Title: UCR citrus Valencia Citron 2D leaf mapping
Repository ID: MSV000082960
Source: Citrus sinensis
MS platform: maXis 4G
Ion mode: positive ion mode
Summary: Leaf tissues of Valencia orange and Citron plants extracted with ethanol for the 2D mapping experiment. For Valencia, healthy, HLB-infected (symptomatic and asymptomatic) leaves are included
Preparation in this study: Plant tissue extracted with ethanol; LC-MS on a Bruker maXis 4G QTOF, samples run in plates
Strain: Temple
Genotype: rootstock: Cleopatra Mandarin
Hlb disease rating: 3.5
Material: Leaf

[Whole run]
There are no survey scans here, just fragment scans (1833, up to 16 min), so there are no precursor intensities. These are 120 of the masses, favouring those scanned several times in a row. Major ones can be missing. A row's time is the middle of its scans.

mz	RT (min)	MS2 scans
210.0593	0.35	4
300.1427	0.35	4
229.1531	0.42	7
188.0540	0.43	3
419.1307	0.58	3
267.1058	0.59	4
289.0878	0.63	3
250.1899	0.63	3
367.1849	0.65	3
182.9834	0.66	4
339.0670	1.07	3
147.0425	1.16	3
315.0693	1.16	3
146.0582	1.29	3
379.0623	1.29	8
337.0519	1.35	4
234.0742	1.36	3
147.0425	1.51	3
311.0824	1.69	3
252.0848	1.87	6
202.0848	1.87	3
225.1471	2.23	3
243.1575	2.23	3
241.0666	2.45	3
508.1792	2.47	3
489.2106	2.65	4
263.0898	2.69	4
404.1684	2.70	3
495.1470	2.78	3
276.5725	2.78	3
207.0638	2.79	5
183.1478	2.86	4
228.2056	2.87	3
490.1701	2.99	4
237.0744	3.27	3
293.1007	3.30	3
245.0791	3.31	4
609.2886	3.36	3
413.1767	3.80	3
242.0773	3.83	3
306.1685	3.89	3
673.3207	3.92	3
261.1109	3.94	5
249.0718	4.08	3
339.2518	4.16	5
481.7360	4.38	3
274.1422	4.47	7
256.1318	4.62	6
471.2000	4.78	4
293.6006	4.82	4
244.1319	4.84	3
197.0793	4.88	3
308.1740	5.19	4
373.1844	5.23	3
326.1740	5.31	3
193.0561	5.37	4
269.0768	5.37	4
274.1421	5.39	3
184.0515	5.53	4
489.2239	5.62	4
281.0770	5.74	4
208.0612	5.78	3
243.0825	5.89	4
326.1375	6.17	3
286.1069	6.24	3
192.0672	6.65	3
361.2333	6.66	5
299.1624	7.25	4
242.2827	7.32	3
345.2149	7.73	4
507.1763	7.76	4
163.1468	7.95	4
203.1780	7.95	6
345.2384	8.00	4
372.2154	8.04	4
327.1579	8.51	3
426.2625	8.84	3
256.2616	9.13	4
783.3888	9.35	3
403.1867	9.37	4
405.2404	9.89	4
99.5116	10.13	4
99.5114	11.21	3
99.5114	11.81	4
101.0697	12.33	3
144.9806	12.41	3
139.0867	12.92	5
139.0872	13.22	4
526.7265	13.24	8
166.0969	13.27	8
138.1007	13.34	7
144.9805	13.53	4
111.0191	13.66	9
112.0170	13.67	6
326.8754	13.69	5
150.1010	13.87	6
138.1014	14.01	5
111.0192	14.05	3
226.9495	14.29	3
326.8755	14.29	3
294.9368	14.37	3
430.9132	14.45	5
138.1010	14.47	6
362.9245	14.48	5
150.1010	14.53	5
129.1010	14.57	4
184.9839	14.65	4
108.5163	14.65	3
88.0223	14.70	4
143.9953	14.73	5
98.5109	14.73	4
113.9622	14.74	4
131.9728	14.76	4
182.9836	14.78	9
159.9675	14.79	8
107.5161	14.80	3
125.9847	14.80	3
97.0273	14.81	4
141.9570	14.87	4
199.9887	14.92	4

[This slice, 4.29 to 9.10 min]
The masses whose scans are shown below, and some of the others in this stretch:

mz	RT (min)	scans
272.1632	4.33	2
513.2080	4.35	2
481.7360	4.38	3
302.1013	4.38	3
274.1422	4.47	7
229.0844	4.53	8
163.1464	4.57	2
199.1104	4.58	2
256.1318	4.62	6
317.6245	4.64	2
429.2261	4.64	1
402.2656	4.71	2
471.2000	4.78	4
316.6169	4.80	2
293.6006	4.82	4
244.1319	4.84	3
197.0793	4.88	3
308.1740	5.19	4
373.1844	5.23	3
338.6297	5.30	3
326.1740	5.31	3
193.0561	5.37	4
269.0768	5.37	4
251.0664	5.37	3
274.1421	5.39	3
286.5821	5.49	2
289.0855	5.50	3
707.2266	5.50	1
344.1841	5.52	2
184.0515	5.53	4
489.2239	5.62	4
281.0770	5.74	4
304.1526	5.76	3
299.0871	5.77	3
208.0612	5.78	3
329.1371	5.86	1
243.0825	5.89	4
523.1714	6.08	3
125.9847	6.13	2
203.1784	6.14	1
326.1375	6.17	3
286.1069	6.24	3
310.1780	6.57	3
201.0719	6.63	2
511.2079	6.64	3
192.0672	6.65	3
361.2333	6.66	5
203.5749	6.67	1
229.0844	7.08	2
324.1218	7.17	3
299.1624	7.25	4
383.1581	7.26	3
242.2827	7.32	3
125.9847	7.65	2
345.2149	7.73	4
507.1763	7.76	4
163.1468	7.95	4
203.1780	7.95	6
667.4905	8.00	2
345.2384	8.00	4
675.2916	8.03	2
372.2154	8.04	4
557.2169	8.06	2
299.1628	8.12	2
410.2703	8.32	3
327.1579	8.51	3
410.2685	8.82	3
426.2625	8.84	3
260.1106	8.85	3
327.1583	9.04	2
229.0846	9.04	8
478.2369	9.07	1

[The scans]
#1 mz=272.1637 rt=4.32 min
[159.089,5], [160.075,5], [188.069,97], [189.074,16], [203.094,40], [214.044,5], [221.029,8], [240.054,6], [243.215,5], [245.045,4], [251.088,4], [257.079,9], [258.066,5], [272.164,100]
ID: Ion C17H22NO2+, likely [M+H]+ of C17H21NO2; structure open. A better scan would help confirm this. Estimated probability 0.81.
Annotated peaks:
- 160.075 = C10H10NO+
- 188.069 = C11H10NO2+ loss of C6H12
- 272.164 = C17H22NO2+ (precursor)
Chance of each structure for C17H21NO2 [M+H]+:
- COc1cccc2c(=O)cc(CCC=C(C)C)n(C)c12 (in silico), p=0.15
- other, p=0.85

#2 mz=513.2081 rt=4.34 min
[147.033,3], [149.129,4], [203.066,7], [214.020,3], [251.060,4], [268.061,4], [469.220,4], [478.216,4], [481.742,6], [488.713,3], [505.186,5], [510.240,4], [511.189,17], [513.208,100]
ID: Ion formula probably C26H34NaO9+. This ion alone may not settle the call.

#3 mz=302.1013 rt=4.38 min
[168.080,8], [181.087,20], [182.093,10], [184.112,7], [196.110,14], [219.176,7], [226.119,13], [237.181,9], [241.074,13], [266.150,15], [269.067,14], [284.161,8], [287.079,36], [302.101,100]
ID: Composition C16H16NO5+; not identified further. A better scan would help confirm this.

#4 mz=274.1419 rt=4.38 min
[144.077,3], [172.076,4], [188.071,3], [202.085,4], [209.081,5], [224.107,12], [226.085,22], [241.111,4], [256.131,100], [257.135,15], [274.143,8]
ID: Ion C16H20NO3+, likely [M+H]+ of C16H19NO3; structure open. Estimated probability 0.98. Likely class: Quinolines and derivatives.
Annotated peaks:
- 226.085 = C14H12NO2+
- 256.131 = C16H18NO2+ loss of H2O
- 274.143 = C16H20NO3+ (precursor)
Chance of each structure for C16H19NO3 [M+H]+:
- COc1c(C=CC(C)(C)O)c(=O)n(C)c2ccccc12, p=0.45
- other, p=0.55

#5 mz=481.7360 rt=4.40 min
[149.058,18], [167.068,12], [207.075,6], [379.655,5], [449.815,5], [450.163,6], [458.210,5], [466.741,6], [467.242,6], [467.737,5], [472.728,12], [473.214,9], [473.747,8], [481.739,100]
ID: Unassigned.

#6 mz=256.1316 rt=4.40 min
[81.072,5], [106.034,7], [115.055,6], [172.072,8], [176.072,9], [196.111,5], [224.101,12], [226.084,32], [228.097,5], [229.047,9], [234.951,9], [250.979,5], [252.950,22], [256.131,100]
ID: Composition C16H18NO2+; not identified further.

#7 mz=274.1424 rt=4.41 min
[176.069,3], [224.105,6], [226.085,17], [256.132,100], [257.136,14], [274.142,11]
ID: Ion C16H20NO3+, likely [M+H]+ of C16H19NO3; structure open. A better scan would help confirm this. Estimated probability 0.76.
Annotated peaks:
- 224.105 = C15H14NO+
- 256.132 = C16H18NO2+ loss of H2O
- 274.142 = C16H20NO3+ (precursor)

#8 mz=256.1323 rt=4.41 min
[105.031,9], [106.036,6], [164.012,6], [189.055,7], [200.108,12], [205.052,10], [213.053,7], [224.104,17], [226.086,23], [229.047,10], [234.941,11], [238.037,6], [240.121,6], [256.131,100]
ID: Composition C16H18NO2+; not identified further. A better scan would help confirm this.

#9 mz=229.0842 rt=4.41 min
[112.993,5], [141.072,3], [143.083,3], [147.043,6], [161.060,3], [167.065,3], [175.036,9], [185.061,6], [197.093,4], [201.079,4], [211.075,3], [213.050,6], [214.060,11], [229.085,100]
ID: Composition C14H13O3+; not identified further.

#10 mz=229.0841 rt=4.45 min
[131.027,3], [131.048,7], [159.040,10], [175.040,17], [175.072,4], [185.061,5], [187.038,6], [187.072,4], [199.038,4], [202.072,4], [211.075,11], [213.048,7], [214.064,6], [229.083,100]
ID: Composition C14H13O3+; not identified further.

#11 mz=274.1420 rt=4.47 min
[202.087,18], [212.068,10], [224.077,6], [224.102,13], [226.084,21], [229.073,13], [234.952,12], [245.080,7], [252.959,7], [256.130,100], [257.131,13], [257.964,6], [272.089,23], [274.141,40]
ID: Ion C16H20NO3+, likely [M+H]+ of C16H19NO3; structure open. A better scan would help confirm this. Estimated probability 0.93.
Annotated peaks:
- 212.068 = C13H10NO2+
- 226.084 = C14H12NO2+
- 256.130 = C16H18NO2+ loss of H2O
- 274.141 = C16H20NO3+ (precursor)
Chance of each structure for C16H19NO3 [M+H]+:
- COc1c(C=CC(C)(C)O)c(=O)n(C)c2ccccc12, p=0.40
- other, p=0.60

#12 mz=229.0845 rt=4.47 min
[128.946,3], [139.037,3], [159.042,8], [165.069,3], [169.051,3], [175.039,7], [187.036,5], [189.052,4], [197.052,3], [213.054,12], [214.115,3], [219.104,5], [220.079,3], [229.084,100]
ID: Ion formula probably C14H13O3+.

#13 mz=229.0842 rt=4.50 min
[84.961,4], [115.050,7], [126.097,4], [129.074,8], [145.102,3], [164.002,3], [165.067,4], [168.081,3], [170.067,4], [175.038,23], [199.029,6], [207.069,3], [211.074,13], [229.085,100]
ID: Composition C14H13O3+; not identified further.

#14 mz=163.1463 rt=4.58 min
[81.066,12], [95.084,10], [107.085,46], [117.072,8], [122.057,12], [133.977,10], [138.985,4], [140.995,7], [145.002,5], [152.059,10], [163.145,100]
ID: Precursor loses C4H8 to 107.085, C5H8 to 95.084. Small ions: 107.085 C8H11+. Ranked ion formulas (unconfirmed): C12H19+, score 0.09.

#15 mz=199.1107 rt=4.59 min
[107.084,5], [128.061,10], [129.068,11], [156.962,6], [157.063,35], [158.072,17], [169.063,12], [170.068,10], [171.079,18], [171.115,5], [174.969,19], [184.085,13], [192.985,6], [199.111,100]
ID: Composition C14H15O+; not identified further. Estimated probability 0.99.
Annotated peaks:
- 107.084 = C8H11+ loss of C6H4O
- 128.061 = C10H8+•
- 129.068 = C10H9+ loss of C4H6O
- 157.063 = C11H9O+ loss of C3H6
- 158.072 = C11H10O+•
- 169.063 = C12H9O+ loss of C2H6
- 171.079 = C12H11O+ loss of C2H4
- 171.115 = C13H15+ loss of CO
- 199.111 = C14H15O+ (precursor)

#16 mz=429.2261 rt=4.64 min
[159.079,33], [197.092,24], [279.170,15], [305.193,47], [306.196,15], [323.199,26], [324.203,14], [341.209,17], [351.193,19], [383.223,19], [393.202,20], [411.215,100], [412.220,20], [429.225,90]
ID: Ion formula probably C25H33O6+. A better scan would help confirm this.

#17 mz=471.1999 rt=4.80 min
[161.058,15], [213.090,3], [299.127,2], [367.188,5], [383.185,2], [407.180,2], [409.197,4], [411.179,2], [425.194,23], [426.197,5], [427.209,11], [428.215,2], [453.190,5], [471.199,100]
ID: Tentative: Limonin (C26H30O8, [M+H]+), CC1(C)OC2CC(=O)OCC23C1CC(=O)C1(C)C3CCC2(C)C(c3ccoc3)OC(=O)C3OC321, or a close isomer. Belongs to Lipids and lipid-like molecules > Prenol lipids.
Annotated peaks:
- 161.058 = C10H9O2+
- 367.188 = C23H27O4+
- 407.180 = C25H27O5+ loss of CH2O2 + H2O
- 409.197 = C25H29O5+ loss of CH2O3
- 425.194 = C25H29O6+ loss of CH2O2
- 427.209 = C25H31O6+ loss of CO2
- 471.199 = C26H31O8+ (precursor)

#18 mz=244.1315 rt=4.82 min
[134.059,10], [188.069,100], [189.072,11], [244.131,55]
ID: Ion C15H18NO2+, likely [M+H]+ of C15H17NO2; structure open. Estimated probability 0.99. Likely class: Quinolines and derivatives.
Annotated peaks:
- 134.059 = C8H8NO+
- 188.069 = C11H10NO2+ loss of C4H8
- 244.131 = C15H18NO2+ (precursor)
Chance of each structure for C15H17NO2 [M+H]+:
- Cn1c(=O)c2c(c3ccccc31)OC(C)(C)CC2, p=0.20
- other, p=0.80

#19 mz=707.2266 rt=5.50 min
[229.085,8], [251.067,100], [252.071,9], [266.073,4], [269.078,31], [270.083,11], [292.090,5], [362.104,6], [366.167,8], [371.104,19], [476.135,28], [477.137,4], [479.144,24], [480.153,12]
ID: Ranked ion formulas (unconfirmed): C32H39N2O16+, score 0.10.

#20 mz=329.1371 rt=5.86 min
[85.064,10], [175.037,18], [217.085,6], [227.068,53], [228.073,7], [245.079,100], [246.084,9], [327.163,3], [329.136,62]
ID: Composition C19H21O5+; not identified further. Estimated probability 1.00. Likely class: Coumarins and derivatives.
Annotated peaks:
- 85.064 = C5H9O+
- 175.037 = C10H7O3+
- 217.085 = C13H13O3+
- 227.068 = C14H11O3+
- 245.079 = C14H13O4+ loss of C5H8O
- 329.136 = C19H21O5+ (precursor)
Chance of each structure for C19H22O6 [M+H-H2O]+:
- CC(C)CC(=O)OC1C(O)c2c(ccc3ccc(=O)oc23)OC1(C)C, p=0.13
- other, p=0.87

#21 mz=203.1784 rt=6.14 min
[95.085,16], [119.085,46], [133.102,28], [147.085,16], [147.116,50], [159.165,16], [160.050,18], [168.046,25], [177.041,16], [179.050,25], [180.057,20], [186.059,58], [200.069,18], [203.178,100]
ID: Composition C15H23+; not identified further. A better scan would help confirm this. Much of the strong signal is not assigned to this ion.

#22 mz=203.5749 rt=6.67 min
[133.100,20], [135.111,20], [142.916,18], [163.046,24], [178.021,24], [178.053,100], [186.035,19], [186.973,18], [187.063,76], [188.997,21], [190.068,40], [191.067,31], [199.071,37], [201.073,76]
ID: No annotation.

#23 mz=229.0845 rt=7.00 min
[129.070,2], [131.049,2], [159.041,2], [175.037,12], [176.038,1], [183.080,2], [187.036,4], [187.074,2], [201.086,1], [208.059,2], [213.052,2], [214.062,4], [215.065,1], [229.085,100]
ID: Composition C14H13O3+; not identified further. Estimated probability 1.00. Likely class: Coumarins and derivatives.
Annotated peaks:
- 129.070 = C10H9+
- 131.049 = C9H7O+ loss of C5H6O2
- 175.037 = C10H7O3+ loss of C4H6
- 187.036 = C11H7O3+ loss of C3H6
- 187.074 = C12H11O2+ loss of C2H2O
- 213.052 = C13H9O3+ loss of CH4
- 229.085 = C14H13O3+ (precursor)
Chance of each structure:
- angenomalin, C=C(C)C1Cc2c(ccc3ccc(=O)oc23)O1 as [M+H]+, p=0.17
- Marmesin, CC(C)(O)C1Cc2cc3ccc(=O)oc3cc2O1 as [M+H-H2O]+, p=0.08
- 2-prop-1-en-2-yl-2,3-dihydrofuro[2,3-g]chromen-6-one, C=C(C)C1Cc2cc3oc(=O)ccc3cc2O1 as [M+H]+, p=0.06
- other, p=0.69

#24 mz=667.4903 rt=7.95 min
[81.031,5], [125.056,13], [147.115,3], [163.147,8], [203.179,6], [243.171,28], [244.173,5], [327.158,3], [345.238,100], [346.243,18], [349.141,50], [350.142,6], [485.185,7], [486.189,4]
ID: Ion formula probably C40H68NaO6+. Estimated probability 0.57.
Annotated peaks:
- 81.031 = C3H6NaO+
- 125.056 = C5H10NaO2+
- 163.147 = C12H19+
- 243.171 = C17H23O+

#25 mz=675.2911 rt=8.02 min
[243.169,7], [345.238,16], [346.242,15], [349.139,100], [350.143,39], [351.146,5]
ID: Ion formula probably C40H44NaO8+. Estimated probability 0.64.
Annotated peaks:
- 243.169 = C15H24NaO+

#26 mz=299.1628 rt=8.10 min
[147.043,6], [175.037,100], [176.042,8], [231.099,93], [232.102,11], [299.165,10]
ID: Ion C19H23O3+, likely [M+H]+ of C19H22O3; structure open. Estimated probability 0.97. Likely class: Coumarins and derivatives.
Annotated peaks:
- 147.043 = C9H7O2+
- 175.037 = C10H7O3+
- 231.099 = C14H15O3+ loss of C5H8
- 299.165 = C19H23O3+ (precursor)
Chance of each structure for C19H22O3 [M+H]+:
- 8-(3',3'-dimethylallyl)-7-(3',3'-dimethylallyloxy)coumarin, CC(C)=CCOc1ccc2ccc(=O)oc2c1CC=C(C)C, p=0.31
- 7-(3-methylbut-2-enoxy)-6-(3-methylbut-2-enyl)chromen-2-one, CC(C)=CCOc1cc2oc(=O)ccc2cc1CC=C(C)C, p=0.04
- other, p=0.65

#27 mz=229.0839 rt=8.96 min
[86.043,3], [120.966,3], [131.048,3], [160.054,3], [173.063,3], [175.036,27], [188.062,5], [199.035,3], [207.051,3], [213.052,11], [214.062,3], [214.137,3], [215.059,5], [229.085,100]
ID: Composition C14H13O3+; not identified further. Estimated probability 1.00.
Annotated peaks:
- 131.048 = C9H7O+ loss of C5H6O2
- 175.036 = C10H7O3+ loss of C4H6
- 213.052 = C13H9O3+ loss of CH4
- 229.085 = C14H13O3+ (precursor)

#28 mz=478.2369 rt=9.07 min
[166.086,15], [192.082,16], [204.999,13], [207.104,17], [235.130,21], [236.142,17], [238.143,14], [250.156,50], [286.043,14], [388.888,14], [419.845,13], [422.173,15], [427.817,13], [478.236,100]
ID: Precursor loses C4H8 to 422.173.

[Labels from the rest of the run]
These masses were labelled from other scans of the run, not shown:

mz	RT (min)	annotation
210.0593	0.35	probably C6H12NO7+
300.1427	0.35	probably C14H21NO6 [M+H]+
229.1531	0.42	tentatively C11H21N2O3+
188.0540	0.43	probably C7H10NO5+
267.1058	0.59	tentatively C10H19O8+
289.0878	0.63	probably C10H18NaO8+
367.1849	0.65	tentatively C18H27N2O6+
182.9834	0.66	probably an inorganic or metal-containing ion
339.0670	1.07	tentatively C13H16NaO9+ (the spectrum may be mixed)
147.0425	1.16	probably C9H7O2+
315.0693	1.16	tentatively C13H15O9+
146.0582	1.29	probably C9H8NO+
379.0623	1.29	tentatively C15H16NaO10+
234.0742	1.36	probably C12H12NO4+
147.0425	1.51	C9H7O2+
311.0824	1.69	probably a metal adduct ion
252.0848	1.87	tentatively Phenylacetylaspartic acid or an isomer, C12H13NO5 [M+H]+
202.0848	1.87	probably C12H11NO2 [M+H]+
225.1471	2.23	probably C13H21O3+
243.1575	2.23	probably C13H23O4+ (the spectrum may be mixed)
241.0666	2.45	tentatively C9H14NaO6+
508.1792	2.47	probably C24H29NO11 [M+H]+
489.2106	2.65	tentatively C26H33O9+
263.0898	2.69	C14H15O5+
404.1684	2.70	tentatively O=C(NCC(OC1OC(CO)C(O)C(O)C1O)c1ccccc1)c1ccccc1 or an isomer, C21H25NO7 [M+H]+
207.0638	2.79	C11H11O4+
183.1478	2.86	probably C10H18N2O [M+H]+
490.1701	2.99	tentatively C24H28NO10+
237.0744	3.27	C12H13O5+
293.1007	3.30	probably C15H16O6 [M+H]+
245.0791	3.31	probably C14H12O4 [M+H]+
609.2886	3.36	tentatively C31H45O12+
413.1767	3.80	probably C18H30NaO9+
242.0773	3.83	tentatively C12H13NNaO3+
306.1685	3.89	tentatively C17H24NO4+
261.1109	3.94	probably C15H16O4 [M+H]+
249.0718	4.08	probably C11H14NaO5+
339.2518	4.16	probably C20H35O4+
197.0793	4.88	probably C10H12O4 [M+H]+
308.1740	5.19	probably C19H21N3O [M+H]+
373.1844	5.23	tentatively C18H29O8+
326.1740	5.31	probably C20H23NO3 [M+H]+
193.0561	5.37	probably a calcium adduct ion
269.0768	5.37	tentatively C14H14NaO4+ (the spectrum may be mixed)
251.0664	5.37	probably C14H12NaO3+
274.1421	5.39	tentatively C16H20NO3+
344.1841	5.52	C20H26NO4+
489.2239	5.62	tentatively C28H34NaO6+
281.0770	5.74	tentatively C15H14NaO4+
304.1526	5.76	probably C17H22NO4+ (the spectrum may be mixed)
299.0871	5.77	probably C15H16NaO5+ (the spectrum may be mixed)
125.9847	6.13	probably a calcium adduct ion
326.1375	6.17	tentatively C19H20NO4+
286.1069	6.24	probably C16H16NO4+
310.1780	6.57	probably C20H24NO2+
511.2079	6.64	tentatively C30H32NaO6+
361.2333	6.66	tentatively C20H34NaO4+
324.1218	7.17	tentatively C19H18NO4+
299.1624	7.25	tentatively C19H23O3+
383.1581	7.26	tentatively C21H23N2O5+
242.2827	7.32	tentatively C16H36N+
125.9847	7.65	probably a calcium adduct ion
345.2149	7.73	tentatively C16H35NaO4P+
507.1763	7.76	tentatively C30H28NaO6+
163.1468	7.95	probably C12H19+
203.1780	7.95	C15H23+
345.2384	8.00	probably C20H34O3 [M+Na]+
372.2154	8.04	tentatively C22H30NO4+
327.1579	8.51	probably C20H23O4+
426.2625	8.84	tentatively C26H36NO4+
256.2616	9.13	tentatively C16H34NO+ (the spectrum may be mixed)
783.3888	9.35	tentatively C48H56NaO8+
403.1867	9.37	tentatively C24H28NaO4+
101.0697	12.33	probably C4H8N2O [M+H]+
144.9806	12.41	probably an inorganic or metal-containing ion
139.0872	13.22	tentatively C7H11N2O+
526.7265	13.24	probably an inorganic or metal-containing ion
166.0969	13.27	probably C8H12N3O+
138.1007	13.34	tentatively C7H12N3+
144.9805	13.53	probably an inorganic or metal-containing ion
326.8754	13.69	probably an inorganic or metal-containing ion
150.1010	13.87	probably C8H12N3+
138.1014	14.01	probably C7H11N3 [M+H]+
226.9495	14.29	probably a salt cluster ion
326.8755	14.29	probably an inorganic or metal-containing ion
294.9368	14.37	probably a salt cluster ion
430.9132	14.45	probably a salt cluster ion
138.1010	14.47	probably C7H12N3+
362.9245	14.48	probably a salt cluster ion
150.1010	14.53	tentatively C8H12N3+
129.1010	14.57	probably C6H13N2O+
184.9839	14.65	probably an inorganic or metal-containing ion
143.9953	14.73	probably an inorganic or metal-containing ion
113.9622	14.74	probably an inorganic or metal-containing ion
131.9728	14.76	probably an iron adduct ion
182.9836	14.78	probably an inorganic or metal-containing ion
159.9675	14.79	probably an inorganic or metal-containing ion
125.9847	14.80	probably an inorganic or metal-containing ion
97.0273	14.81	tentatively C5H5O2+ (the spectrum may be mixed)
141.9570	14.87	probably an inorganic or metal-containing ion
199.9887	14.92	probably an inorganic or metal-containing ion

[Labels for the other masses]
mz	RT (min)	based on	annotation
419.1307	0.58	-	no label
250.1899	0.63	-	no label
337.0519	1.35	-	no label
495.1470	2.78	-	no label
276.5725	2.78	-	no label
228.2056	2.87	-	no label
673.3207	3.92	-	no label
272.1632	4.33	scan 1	probably C17H21NO2 [M+H]+
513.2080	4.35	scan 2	tentatively C26H34NaO9+
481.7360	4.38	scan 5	no label
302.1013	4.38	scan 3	probably C16H16NO5+
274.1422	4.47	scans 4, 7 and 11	probably C16H19NO3 [M+H]+
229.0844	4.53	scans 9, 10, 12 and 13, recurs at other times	probably C14H13O3+ (perhaps background, or a peak's tail)
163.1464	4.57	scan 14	no label
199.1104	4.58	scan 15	C14H15O+
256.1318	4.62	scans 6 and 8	probably C16H18NO2+
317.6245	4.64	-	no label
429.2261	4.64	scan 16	tentatively C25H33O6+
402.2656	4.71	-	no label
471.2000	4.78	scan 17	tentatively Limonin or an isomer, C26H30O8 [M+H]+
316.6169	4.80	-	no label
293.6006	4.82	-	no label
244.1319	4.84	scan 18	probably C15H17NO2 [M+H]+
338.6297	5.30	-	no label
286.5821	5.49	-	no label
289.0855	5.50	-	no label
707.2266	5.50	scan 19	no label
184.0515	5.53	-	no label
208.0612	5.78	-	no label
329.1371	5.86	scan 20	C19H21O5+
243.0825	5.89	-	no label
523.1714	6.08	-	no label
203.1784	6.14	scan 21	probably C15H23+ (the spectrum may be mixed)
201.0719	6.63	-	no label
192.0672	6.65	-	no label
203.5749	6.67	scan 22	no label
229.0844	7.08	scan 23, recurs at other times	C14H13O3+ (perhaps background, or a peak's tail)
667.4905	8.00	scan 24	tentatively C40H68NaO6+
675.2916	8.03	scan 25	tentatively C40H44NaO8+
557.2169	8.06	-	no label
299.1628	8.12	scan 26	probably C19H22O3 [M+H]+
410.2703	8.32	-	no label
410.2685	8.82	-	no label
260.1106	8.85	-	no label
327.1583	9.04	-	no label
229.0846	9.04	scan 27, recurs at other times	C14H13O3+ (perhaps background, or a peak's tail)
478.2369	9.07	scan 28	no label
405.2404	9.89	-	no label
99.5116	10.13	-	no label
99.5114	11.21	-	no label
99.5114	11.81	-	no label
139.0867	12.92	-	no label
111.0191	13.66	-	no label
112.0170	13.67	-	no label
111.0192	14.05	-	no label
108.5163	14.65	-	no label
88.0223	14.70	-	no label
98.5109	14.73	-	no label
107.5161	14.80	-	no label